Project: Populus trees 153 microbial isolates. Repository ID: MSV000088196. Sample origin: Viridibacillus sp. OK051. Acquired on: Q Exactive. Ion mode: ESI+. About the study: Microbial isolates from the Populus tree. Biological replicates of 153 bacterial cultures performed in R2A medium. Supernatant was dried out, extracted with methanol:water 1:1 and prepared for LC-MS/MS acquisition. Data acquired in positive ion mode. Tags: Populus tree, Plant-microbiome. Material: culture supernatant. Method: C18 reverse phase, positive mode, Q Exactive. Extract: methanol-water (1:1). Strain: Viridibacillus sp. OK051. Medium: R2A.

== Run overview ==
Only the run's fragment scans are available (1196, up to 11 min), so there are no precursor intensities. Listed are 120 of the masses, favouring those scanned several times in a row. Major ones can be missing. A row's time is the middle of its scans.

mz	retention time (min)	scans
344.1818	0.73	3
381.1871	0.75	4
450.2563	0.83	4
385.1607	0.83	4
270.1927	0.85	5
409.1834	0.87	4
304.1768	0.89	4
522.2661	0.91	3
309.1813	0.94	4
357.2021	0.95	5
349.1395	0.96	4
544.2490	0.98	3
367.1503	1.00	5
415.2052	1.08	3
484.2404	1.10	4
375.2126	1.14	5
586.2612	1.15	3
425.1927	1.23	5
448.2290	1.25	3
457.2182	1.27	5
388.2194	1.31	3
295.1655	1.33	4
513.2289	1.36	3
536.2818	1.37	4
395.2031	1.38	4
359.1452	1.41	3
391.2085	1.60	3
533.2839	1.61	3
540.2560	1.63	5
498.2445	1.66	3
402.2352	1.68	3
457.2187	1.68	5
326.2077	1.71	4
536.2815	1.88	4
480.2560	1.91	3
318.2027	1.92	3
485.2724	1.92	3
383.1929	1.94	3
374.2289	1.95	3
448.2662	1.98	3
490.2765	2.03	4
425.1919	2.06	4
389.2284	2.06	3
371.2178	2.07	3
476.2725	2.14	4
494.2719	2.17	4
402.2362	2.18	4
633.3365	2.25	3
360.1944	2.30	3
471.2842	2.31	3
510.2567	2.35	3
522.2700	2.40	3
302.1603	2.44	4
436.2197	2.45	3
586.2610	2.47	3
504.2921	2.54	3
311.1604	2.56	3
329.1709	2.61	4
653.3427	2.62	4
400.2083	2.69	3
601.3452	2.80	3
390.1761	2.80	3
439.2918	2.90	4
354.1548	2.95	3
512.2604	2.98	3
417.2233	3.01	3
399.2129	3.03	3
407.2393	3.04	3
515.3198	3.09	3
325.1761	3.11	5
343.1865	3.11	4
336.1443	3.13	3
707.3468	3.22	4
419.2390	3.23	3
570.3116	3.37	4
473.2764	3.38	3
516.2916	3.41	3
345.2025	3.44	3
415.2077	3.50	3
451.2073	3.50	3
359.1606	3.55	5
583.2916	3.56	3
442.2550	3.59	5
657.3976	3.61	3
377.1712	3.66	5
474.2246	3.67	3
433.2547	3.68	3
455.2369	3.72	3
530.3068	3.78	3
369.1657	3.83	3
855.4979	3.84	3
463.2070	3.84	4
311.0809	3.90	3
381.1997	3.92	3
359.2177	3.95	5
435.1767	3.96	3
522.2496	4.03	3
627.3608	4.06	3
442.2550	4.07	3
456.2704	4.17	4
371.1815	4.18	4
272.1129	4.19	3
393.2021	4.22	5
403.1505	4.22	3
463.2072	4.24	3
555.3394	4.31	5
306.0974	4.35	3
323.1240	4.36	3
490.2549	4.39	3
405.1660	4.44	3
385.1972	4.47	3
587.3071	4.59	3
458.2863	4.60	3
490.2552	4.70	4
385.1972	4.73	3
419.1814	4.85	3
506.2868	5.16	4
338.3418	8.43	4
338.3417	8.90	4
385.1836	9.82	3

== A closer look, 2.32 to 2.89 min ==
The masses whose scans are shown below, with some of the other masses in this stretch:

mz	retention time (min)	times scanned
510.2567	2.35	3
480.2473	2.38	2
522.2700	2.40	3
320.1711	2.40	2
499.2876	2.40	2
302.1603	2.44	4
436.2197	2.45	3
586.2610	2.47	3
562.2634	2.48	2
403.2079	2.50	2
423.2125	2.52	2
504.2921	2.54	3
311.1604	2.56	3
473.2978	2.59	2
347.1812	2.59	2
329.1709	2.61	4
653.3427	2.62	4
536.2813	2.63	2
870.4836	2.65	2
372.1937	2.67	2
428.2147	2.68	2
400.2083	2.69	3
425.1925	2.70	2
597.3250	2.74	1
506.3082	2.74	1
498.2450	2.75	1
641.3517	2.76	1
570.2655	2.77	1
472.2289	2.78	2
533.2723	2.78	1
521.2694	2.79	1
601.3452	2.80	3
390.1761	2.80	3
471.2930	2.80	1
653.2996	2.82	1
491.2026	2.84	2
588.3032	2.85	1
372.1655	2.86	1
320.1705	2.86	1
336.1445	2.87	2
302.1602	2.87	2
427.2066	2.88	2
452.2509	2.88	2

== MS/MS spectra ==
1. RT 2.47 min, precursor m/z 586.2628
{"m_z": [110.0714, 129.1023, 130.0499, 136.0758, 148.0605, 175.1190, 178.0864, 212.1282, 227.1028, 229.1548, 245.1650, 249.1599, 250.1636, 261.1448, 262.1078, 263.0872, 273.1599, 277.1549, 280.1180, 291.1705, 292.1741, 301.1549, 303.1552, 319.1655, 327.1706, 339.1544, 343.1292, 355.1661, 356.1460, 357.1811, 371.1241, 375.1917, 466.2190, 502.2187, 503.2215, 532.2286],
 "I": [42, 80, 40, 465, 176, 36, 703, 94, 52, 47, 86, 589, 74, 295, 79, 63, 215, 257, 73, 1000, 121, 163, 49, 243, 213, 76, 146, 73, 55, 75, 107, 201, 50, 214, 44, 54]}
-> Ion formula probably C26H40N3O12+. Confidence 0.55.
Assigned peaks: 110.0714 C5H8N3+; 130.0499 C5H8NO3+; 136.0758 C8H10NO+; 148.0605 C5H10NO4+; 178.0864 C10H12NO2+; 212.1282 C11H18NO3+; 227.1028 C10H15N2O4+; 229.1548 C11H21N2O3+; 245.1650 C15H21N2O+; 249.1599 C14H21N2O2+; 261.1448 C11H21N2O5+; 262.1078 C14H16NO4+; 263.0872 C9H15N2O7+; 273.1599 C16H21N2O2+; 277.1549 C15H21N2O3+; 280.1180 C14H18NO5+; 291.1705 C16H23N2O3+; 301.1549 C17H21N2O3+; 303.1552 C13H23N2O6+; 319.1655 C17H23N2O4+; 327.1706 C19H23N2O3+; 339.1544 C16H23N2O6+; 356.1460 C15H22N3O7+; 357.1811 C20H25N2O4+; 375.1917 C20H27N2O5+; 466.2190 C22H32N3O8+; 502.2187 C25H32N3O8+; 532.2286 C26H34N3O9+ loss of 3 H2O

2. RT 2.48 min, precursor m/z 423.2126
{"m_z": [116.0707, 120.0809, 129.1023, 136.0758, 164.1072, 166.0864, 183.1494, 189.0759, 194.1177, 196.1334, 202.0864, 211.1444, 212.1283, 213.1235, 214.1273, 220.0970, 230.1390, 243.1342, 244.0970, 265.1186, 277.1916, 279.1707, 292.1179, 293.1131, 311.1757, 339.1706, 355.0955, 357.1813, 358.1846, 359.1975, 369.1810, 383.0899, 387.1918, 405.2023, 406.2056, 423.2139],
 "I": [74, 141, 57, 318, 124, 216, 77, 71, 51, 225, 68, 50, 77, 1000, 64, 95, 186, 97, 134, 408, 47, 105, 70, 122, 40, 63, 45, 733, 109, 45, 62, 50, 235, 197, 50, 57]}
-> Ion C21H31N2O7+, likely [M+H]+ of C21H30N2O7; structure open. Confidence 0.85.
Assigned peaks: 116.0707 C5H10NO2+; 136.0758 C8H10NO+; 164.1072 C10H14NO+; 166.0864 C9H12NO2+; 183.1494 C10H19N2O+; 189.0759 C8H13O5+; 194.1177 C11H16NO2+; 196.1334 C11H18NO2+; 202.0864 C12H12NO2+; 211.1444 C11H19N2O2+; 212.1283 C11H18NO3+; 213.1235 C10H17N2O3+; 220.0970 C12H14NO3+; 230.1390 C11H20NO4+; 243.1342 C11H19N2O4+; 244.0970 C14H14NO3+; 265.1186 C13H17N2O4+; 277.1916 C16H25N2O2+; 279.1707 C15H23N2O3+; 292.1179 C15H18NO5+; 293.1131 C14H17N2O5+; 339.1706 C20H23N2O3+; 357.1813 C20H25N2O4+; 359.1975 C20H27N2O4+ loss of CH2O2 + H2O; 369.1810 C21H25N2O4+ loss of 3 H2O; 387.1918 C21H27N2O5+ loss of 2 H2O; 405.2023 C21H29N2O6+ loss of H2O; 423.2139 precursor

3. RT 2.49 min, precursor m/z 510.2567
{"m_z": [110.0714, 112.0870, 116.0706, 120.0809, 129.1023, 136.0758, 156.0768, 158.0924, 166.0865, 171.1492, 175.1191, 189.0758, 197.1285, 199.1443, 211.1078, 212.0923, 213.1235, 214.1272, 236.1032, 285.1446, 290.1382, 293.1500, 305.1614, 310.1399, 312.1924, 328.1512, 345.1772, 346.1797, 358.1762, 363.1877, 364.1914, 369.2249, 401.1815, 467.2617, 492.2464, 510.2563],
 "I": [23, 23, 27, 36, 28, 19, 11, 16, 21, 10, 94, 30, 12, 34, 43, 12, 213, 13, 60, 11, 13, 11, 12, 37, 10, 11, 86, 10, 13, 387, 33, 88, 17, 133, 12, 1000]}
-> Fragments with one fitting formula: 116.0706 C5H10NO2+, 112.0870 C5H10N3+, 110.0714 C5H8N3+. Formula: undetermined. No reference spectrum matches.

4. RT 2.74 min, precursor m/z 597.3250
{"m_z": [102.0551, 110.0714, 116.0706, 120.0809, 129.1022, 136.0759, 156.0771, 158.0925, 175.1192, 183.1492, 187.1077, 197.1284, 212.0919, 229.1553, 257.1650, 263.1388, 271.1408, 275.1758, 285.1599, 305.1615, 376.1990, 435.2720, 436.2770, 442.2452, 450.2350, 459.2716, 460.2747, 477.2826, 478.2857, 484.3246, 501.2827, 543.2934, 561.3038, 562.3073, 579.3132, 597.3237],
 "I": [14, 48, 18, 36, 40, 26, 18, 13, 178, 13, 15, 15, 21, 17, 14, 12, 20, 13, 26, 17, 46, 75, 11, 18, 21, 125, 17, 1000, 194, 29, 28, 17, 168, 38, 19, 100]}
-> Neutral losses: 2 H2O to 561.3038. Formula: undetermined. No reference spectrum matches.

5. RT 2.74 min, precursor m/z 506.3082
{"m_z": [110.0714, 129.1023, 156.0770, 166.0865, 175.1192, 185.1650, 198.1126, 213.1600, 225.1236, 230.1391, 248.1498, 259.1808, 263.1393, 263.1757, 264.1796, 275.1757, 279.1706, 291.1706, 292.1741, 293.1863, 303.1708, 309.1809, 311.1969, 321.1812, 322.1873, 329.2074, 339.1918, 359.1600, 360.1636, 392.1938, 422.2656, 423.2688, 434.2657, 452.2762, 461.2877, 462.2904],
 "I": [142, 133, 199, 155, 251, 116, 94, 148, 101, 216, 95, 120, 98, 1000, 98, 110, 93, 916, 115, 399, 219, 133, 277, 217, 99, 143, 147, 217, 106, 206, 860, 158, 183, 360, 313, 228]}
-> Neutral losses: CH3NO to 461.2877, 3 H2O to 452.2762. Fragments with one fitting formula: 156.0770 C6H10N3O2+, 110.0714 C5H8N3+. Formula: undetermined. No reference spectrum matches.

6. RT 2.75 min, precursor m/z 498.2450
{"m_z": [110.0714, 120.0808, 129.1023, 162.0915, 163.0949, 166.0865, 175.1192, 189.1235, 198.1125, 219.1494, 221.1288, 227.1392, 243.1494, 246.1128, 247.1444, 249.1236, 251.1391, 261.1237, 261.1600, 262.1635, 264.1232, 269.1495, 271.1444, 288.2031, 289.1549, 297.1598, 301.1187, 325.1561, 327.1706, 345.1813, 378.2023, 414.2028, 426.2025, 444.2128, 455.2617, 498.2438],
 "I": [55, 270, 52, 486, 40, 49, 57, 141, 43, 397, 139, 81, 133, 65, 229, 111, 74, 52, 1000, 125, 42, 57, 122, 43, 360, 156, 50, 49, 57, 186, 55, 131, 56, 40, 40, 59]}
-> Ion C23H36N3O9+, likely [M+H]+ of C23H35N3O9; structure open. Confidence 0.86.
Assigned peaks: 110.0714 C5H8N3+; 162.0915 C10H12NO+; 166.0865 C9H12NO2+; 189.1235 C8H17N2O3+; 198.1125 C10H16NO3+; 219.1494 C13H19N2O+; 221.1288 C12H17N2O2+; 227.1392 C11H19N2O3+; 243.1494 C15H19N2O+; 246.1128 C14H16NO3+; 247.1444 C14H19N2O2+; 249.1236 C13H17N2O3+; 251.1391 C13H19N2O3+; 261.1237 C14H17N2O3+; 261.1600 C15H21N2O2+; 264.1232 C14H18NO4+; 269.1495 C13H21N2O4+; 271.1444 C16H19N2O2+; 289.1549 C16H21N2O3+; 345.1813 C19H25N2O4+; 378.2023 C19H28N3O5+; 414.2028 C22H28N3O5+; 426.2025 C23H28N3O5+; 444.2128 C23H30N3O6+ loss of 3 H2O; 498.2438 precursor

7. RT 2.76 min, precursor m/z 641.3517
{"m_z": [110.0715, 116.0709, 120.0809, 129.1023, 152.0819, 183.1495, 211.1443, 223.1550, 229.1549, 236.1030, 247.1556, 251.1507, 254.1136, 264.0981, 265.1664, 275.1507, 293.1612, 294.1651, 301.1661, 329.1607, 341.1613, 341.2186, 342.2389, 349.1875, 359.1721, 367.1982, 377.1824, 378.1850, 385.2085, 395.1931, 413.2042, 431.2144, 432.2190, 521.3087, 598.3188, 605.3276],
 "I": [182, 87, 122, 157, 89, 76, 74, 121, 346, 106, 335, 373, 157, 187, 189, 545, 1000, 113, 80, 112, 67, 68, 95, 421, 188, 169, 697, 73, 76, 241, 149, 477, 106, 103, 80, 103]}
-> Ion C29H49N6O10+, likely [M+H]+ of C29H48N6O10; structure open. This scan alone may not settle the call. Confidence 0.75.
Assigned peaks: 110.0715 C5H8N3+; 116.0709 C5H10NO2+; 152.0819 C7H10N3O+; 183.1495 C10H19N2O+; 211.1443 C11H19N2O2+; 229.1549 C11H21N2O3+; 236.1030 C11H14N3O3+; 247.1556 C13H19N4O+; 251.1507 C12H19N4O2+; 254.1136 C11H16N3O4+; 264.0981 C12H14N3O4+; 265.1664 C13H21N4O2+; 275.1507 C14H19N4O2+; 293.1612 C14H21N4O3+; 301.1661 C16H21N4O2+; 341.1613 C18H21N4O3+; 342.2389 C17H32N3O4+; 349.1875 C17H25N4O4+; 359.1721 C18H23N4O4+; 367.1982 C17H27N4O5+; 413.2042 C18H29N4O7+; 431.2144 C18H31N4O8+; 605.3276 C29H45N6O8+ loss of 2 H2O

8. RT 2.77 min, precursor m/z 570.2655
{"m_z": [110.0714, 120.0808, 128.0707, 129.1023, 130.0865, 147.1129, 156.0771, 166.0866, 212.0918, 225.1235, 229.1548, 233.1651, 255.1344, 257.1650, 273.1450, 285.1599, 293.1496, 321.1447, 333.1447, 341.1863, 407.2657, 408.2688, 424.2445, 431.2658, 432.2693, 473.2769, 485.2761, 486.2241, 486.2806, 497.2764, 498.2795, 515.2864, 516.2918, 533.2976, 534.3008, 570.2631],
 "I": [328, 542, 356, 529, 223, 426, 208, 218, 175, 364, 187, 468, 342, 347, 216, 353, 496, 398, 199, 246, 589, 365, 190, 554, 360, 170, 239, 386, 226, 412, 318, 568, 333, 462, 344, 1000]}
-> Fragments with one fitting formula: 166.0866 C9H12NO2+, 156.0771 C6H10N3O2+, 147.1129 C6H15N2O2+, 130.0865 C6H12NO2+, 128.0707 C6H10NO2+, 110.0714 C5H8N3+. Commonly read as 110.0714 (histidine immonium), though other structures fit. Formula: undetermined. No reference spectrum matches.

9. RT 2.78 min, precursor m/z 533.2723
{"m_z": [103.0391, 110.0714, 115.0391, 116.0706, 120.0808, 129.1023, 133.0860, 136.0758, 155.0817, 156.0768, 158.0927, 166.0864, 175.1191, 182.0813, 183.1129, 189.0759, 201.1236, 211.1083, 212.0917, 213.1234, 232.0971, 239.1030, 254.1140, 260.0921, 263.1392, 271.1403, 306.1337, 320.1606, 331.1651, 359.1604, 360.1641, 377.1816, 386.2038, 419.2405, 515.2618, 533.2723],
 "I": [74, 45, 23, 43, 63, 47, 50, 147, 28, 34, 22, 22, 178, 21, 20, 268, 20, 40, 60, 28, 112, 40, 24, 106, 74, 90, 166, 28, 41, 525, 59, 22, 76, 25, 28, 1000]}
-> Ion C25H37N6O7+, likely [M+H]+ of C25H36N6O7; structure open. Confidence 0.88.
Assigned peaks: 103.0391 C4H7O3+; 110.0714 C5H8N3+; 115.0391 C5H7O3+; 116.0706 C5H10NO2+; 136.0758 C8H10NO+; 155.0817 C7H11N2O2+; 156.0768 C6H10N3O2+; 158.0927 C6H12N3O2+; 166.0864 C9H12NO2+; 175.1191 C6H15N4O2+; 189.0759 C8H13O5+; 211.1083 C10H15N2O3+; 212.0917 C10H14NO4+; 213.1234 C10H17N2O3+; 232.0971 C13H14NO3+; 239.1030 C11H15N2O4+; 254.1140 C11H16N3O4+; 260.0921 C14H14NO4+; 263.1392 C14H19N2O3+; 271.1403 C11H19N4O4+; 306.1337 C16H20NO5+; 320.1606 C16H22N3O4+; 331.1651 C18H23N2O4+; 359.1604 C19H23N2O5+; 377.1816 C18H25N4O5+; 386.2038 C16H28N5O6+; 419.2405 C20H31N6O4+; 515.2618 C25H35N6O6+ loss of H2O; 533.2723 precursor

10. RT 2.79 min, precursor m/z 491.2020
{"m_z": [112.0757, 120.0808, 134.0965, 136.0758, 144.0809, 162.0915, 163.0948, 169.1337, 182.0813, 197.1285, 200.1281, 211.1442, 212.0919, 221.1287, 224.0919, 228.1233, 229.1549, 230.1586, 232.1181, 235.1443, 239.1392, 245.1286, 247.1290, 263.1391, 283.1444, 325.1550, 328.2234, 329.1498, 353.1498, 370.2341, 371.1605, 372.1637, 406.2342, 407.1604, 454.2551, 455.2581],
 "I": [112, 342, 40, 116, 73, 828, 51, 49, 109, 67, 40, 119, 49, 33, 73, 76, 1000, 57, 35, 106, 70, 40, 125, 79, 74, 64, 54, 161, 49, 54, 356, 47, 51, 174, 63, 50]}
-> Ion formula probably C24H31N2O9+. Confidence 0.70.
Assigned peaks: 112.0757 C6H10NO+; 136.0758 C8H10NO+; 144.0809 C10H10N+; 162.0915 C10H12NO+; 169.1337 C9H17N2O+; 182.0813 C9H12NO3+; 197.1285 C10H17N2O2+; 211.1442 C11H19N2O2+; 212.0919 C10H14NO4+; 224.0919 C11H14NO4+; 228.1233 C11H18NO4+; 229.1549 C11H21N2O3+; 235.1443 C13H19N2O2+; 239.1392 C12H19N2O3+; 245.1286 C14H17N2O2+; 247.1290 C10H19N2O5+; 263.1391 C14H19N2O3+; 283.1444 C17H19N2O2+; 325.1550 C19H21N2O3+; 329.1498 C18H21N2O4+; 353.1498 C20H21N2O4+; 371.1605 C20H23N2O5+; 407.1604 C23H23N2O5+

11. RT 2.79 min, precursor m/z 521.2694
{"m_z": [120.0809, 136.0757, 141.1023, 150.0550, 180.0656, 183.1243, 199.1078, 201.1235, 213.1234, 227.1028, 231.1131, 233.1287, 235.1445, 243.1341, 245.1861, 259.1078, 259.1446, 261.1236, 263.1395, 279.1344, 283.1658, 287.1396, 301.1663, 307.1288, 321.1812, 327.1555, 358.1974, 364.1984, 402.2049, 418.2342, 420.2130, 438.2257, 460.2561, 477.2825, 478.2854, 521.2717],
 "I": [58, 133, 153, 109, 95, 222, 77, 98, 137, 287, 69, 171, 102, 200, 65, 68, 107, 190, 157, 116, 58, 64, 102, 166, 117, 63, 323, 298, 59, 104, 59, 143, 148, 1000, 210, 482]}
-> Ion formula probably C23H41N2O11+. This scan alone may not settle the call. Confidence 0.65.
Assigned peaks: 136.0757 C8H10NO+; 141.1023 C7H13N2O+; 150.0550 C8H8NO2+; 180.0656 C9H10NO3+; 199.1078 C9H15N2O3+; 201.1235 C9H17N2O3+; 213.1234 C10H17N2O3+; 227.1028 C10H15N2O4+; 231.1131 C13H15N2O2+; 233.1287 C13H17N2O2+; 235.1445 C13H19N2O2+; 243.1341 C11H19N2O4+; 245.1861 C12H25N2O3+; 259.1078 C14H15N2O3+; 259.1446 C15H19N2O2+; 261.1236 C14H17N2O3+; 263.1395 C14H19N2O3+; 279.1344 C14H19N2O4+; 283.1658 C14H23N2O4+; 327.1555 C15H23N2O6+; 460.2561 C22H38NO9+ loss of CH3NO2; 477.2825 C22H41N2O9+ loss of CO2; 521.2717 precursor

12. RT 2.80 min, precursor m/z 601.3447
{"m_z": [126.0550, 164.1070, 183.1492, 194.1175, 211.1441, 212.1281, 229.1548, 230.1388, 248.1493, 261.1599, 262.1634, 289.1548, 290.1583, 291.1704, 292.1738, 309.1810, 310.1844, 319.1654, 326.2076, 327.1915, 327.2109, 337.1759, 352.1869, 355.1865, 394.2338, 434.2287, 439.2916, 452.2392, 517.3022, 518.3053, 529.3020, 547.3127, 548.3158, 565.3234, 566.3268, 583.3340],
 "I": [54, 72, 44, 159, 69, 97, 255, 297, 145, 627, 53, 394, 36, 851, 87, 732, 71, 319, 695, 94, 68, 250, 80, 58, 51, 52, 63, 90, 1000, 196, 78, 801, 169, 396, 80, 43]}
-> Ion C28H49N4O10+, likely [M+H]+ of C28H48N4O10; structure open. Confidence 0.72.
Assigned peaks: 126.0550 C6H8NO2+; 164.1070 C10H14NO+; 183.1492 C10H19N2O+; 194.1175 C11H16NO2+; 211.1441 C11H19N2O2+; 212.1281 C11H18NO3+; 229.1548 C11H21N2O3+; 230.1388 C11H20NO4+; 248.1493 C11H22NO5+; 261.1599 C15H21N2O2+; 289.1548 C16H21N2O3+; 291.1704 C16H23N2O3+; 309.1810 C16H25N2O4+; 319.1654 C17H23N2O4+; 326.2076 C16H28N3O4+; 327.1915 C16H27N2O5+; 337.1759 C17H25N2O5+; 352.1869 C17H26N3O5+; 355.1865 C17H27N2O6+; 394.2338 C20H32N3O5+; 439.2916 C22H39N4O5+; 452.2392 C22H34N3O7+; 547.3127 C28H43N4O7+ loss of 3 H2O; 565.3234 C28H45N4O8+ loss of 2 H2O; 583.3340 C28H47N4O9+ loss of H2O

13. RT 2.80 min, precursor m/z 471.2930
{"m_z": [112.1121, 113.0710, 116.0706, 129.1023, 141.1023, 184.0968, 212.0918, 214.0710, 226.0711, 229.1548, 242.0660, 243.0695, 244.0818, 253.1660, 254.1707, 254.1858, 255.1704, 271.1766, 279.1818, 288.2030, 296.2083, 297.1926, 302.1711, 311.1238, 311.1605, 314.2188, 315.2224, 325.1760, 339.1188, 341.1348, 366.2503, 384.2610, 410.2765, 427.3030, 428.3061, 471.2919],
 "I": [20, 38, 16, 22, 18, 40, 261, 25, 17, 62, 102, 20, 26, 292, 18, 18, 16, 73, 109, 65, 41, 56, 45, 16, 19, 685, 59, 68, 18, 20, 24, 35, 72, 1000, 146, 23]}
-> Neutral losses: CO2 to 427.3030. Formula: undetermined. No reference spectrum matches.

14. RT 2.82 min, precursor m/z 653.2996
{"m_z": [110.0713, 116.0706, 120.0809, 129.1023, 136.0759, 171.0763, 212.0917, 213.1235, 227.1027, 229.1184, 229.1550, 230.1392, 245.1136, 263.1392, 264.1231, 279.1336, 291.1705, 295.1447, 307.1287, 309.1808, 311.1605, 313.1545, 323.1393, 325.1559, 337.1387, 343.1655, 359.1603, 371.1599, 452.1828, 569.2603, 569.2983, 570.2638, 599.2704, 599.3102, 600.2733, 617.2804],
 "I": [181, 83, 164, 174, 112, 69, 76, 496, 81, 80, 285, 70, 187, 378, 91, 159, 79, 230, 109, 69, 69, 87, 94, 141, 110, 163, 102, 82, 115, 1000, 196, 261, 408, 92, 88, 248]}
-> Neutral losses: 2 H2O to 617.2804. Fragments with one fitting formula: 171.0763 C7H11N2O3+, 136.0759 C8H10NO+, 116.0706 C5H10NO2+, 110.0713 C5H8N3+. Commonly read as 110.0713 (histidine immonium), though other structures fit. Formula: undetermined. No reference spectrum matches.

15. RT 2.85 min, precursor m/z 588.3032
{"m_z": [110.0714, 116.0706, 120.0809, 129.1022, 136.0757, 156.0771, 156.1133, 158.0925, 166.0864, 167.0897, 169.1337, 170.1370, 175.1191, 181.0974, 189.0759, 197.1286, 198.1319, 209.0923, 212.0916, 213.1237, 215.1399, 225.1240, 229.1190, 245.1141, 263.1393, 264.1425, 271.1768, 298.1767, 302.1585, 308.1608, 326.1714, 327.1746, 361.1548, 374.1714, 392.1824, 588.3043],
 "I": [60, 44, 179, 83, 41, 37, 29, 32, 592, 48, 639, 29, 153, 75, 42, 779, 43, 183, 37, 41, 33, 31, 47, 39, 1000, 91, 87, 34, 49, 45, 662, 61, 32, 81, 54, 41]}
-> Likely CC(C)C(NC(=O)C1CCCN1)C(=O)NC(CCC(=O)O)C(=O)N1CCCC1C(=O)NC(Cc1ccccc1)C(=O)O or a close isomer (C29H41N5O8, [M+H]+). Confidence 0.79. Class: Polypeptides.
Assigned peaks: 110.0714 C5H8N3+; 116.0706 C5H10NO2+; 136.0757 C8H10NO+; 166.0864 C9H12NO2+; 169.1337 C9H17N2O+; 175.1191 C6H15N4O2+; 181.0974 C9H13N2O2+; 189.0759 C8H13O5+; 197.1286 C10H17N2O2+; 209.0923 C10H13N2O3+; 213.1237 C10H17N2O3+; 229.1190 C10H17N2O4+; 263.1393 C14H19N2O3+; 271.1768 C12H23N4O3+; 308.1608 C15H22N3O4+; 326.1714 C15H24N3O5+; 374.1714 C19H24N3O5+; 392.1824 C19H26N3O6+; 588.3043 precursor

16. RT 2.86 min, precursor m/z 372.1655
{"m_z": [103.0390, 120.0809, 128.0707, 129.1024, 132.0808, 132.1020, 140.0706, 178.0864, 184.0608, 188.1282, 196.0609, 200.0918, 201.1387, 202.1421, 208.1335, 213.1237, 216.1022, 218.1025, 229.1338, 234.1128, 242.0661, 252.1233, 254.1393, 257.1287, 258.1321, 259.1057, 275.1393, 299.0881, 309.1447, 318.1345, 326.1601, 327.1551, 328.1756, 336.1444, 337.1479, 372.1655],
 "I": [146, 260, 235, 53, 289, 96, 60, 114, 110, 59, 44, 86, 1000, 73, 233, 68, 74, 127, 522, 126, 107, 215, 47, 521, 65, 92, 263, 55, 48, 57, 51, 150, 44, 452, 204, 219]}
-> Ion formula C17H26NO8+; adduct and structure open. This scan alone may not settle the call.

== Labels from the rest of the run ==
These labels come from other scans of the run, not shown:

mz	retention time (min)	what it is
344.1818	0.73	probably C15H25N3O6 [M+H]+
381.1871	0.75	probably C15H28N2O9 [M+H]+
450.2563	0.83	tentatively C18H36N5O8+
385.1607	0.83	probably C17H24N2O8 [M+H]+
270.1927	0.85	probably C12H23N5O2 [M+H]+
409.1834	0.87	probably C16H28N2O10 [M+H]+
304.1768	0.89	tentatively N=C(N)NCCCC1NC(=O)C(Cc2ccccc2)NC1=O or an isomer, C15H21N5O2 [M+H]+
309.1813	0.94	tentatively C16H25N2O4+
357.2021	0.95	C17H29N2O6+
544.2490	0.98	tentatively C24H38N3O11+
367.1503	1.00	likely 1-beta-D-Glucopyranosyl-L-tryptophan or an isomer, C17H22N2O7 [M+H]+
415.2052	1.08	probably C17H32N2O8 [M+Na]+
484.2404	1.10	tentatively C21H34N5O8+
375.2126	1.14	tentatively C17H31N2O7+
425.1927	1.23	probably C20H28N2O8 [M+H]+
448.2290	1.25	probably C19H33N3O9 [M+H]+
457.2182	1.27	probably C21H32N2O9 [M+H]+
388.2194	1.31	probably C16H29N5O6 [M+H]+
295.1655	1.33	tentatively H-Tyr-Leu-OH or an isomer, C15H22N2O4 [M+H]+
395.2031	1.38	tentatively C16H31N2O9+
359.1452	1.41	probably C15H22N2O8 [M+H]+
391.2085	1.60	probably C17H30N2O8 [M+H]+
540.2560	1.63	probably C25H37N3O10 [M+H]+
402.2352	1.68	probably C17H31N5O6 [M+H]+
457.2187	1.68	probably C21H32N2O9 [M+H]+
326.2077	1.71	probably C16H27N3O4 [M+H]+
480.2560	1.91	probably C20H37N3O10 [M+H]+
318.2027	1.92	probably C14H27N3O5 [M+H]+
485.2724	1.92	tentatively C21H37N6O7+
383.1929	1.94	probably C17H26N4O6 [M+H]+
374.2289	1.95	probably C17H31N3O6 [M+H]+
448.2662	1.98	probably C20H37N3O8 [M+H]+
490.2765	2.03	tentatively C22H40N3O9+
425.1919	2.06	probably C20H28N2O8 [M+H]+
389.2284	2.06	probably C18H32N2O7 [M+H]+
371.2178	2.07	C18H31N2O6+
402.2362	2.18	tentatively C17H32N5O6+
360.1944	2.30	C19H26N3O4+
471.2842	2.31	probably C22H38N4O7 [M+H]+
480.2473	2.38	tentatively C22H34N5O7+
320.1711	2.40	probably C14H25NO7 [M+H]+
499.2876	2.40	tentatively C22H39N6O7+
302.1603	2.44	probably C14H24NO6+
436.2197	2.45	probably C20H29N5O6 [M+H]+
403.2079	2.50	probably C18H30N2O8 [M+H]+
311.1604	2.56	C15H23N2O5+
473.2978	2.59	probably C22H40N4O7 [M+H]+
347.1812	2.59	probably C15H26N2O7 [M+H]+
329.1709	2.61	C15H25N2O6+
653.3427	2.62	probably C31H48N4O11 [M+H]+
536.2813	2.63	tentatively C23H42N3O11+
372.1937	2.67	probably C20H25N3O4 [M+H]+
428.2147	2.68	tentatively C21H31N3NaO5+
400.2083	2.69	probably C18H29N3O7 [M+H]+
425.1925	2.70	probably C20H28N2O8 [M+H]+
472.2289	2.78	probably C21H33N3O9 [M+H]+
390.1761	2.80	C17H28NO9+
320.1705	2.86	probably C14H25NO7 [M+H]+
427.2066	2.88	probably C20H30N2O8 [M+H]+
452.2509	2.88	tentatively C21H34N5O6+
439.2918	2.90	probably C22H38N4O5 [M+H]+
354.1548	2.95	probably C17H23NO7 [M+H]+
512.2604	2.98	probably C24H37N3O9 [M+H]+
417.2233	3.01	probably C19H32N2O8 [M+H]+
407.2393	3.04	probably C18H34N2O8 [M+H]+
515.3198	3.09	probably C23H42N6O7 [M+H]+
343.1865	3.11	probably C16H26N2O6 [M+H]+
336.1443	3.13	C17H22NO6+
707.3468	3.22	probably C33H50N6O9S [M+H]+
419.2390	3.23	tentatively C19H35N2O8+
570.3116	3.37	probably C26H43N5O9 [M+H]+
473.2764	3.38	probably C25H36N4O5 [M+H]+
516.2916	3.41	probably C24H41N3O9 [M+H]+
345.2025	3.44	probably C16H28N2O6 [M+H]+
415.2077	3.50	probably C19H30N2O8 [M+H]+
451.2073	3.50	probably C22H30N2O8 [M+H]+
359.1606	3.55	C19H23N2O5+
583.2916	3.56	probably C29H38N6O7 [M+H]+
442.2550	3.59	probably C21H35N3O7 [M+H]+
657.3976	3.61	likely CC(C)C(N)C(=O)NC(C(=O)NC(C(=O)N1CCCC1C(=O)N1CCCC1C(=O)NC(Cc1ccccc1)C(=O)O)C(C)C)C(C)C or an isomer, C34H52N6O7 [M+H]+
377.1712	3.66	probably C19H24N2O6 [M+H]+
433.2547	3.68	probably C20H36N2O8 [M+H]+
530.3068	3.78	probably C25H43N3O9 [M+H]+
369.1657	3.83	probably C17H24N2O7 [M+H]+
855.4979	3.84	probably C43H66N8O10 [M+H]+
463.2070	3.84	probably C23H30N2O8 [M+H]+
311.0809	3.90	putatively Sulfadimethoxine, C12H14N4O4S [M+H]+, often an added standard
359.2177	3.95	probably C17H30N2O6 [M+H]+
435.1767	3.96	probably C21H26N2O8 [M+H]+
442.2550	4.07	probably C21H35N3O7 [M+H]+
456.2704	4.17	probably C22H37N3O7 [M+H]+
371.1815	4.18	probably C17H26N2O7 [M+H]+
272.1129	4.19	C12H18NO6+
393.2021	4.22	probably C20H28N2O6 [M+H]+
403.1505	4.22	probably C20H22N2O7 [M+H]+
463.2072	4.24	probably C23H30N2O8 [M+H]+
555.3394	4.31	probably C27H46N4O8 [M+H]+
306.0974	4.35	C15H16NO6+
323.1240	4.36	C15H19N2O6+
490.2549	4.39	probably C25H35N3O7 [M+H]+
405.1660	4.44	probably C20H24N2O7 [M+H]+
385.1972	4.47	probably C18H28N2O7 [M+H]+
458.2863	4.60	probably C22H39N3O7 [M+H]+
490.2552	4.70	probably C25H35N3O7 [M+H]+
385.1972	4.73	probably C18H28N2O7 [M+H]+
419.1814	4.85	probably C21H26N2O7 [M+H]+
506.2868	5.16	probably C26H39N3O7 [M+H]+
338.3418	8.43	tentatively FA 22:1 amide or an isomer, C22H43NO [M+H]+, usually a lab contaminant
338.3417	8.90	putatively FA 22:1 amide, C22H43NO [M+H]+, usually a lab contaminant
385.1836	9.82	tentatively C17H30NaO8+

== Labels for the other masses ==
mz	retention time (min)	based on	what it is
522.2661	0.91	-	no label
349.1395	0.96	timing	probably [M+H-H2O]+ of the molecule that gives 367.1503 (likely 1-beta-D-Glucopyranosyl-L-tryptophan or an isomer)
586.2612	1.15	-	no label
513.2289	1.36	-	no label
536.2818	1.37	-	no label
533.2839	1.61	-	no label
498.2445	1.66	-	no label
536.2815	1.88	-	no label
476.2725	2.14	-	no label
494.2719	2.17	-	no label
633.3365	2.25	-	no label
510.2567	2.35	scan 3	no label
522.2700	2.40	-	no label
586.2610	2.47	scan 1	tentatively C26H40N3O12+
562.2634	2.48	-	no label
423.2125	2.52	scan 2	probably C21H30N2O7 [M+H]+
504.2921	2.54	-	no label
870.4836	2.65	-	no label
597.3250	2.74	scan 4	no label
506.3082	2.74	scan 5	no label
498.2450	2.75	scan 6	probably C23H35N3O9 [M+H]+
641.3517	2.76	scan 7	probably C29H48N6O10 [M+H]+
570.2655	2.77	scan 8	no label
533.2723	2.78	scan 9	probably C25H36N6O7 [M+H]+
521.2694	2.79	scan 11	tentatively C23H41N2O11+
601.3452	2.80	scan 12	probably C28H48N4O10 [M+H]+
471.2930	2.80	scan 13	no label
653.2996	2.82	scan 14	no label
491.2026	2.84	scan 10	tentatively C24H31N2O9+
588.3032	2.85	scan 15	likely CC(C)C(NC(=O)C1CCCN1)C(=O)NC(CCC(=O)O)C(=O)N1CCCC1C(=O)NC(Cc1ccccc1)C(=O)O or an isomer, C29H41N5O8 [M+H]+
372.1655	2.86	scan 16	probably C17H26NO8+
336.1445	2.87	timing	probably [M+H-H2O]+ of the molecule that gives 354.1548 (C17H23NO7)
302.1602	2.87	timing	probably [M+H-H2O]+ of the molecule that gives 320.1705 (C14H25NO7)
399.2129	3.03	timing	probably [M+H-H2O]+ of the molecule that gives 417.2233 (C19H32N2O8)
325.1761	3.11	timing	probably [M+H-H2O]+ of the molecule that gives 343.1865 (C16H26N2O6)
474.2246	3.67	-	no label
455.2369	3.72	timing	probably [M+Na]+ of the molecule that gives 433.2547 (C20H36N2O8)
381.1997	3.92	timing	probably [M+Na]+ of the molecule that gives 359.2177 (C17H30N2O6)
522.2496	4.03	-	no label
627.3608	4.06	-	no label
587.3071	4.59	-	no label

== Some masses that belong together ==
- At 1.00 min, 2 masses probably come from one molecule, likely 1-beta-D-Glucopyranosyl-L-tryptophan or an isomer (C17H22N2O7): 367.1503 [M+H]+ and 349.1395 [M+H-H2O]+.
- At 2.86 min, 2 masses probably come from one molecule, C14H25NO7: 320.1705 [M+H]+ and 302.1602 [M+H-H2O]+.
- At 2.95 min, 2 masses probably come from one molecule, C17H23NO7: 354.1548 [M+H]+ and 336.1445 [M+H-H2O]+.
- At 3.01 min, 2 masses probably come from one molecule, C19H32N2O8: 417.2233 [M+H]+ and 399.2129 [M+H-H2O]+.
- At 3.11 min, 2 masses probably come from one molecule, C16H26N2O6: 343.1865 [M+H]+ and 325.1761 [M+H-H2O]+.
- At 3.68 min, 2 masses probably come from one molecule, C20H36N2O8: 433.2547 [M+H]+ and 455.2369 [M+Na]+.
- At 3.95 min, 2 masses probably come from one molecule, C17H30N2O6: 359.2177 [M+H]+ and 381.1997 [M+Na]+.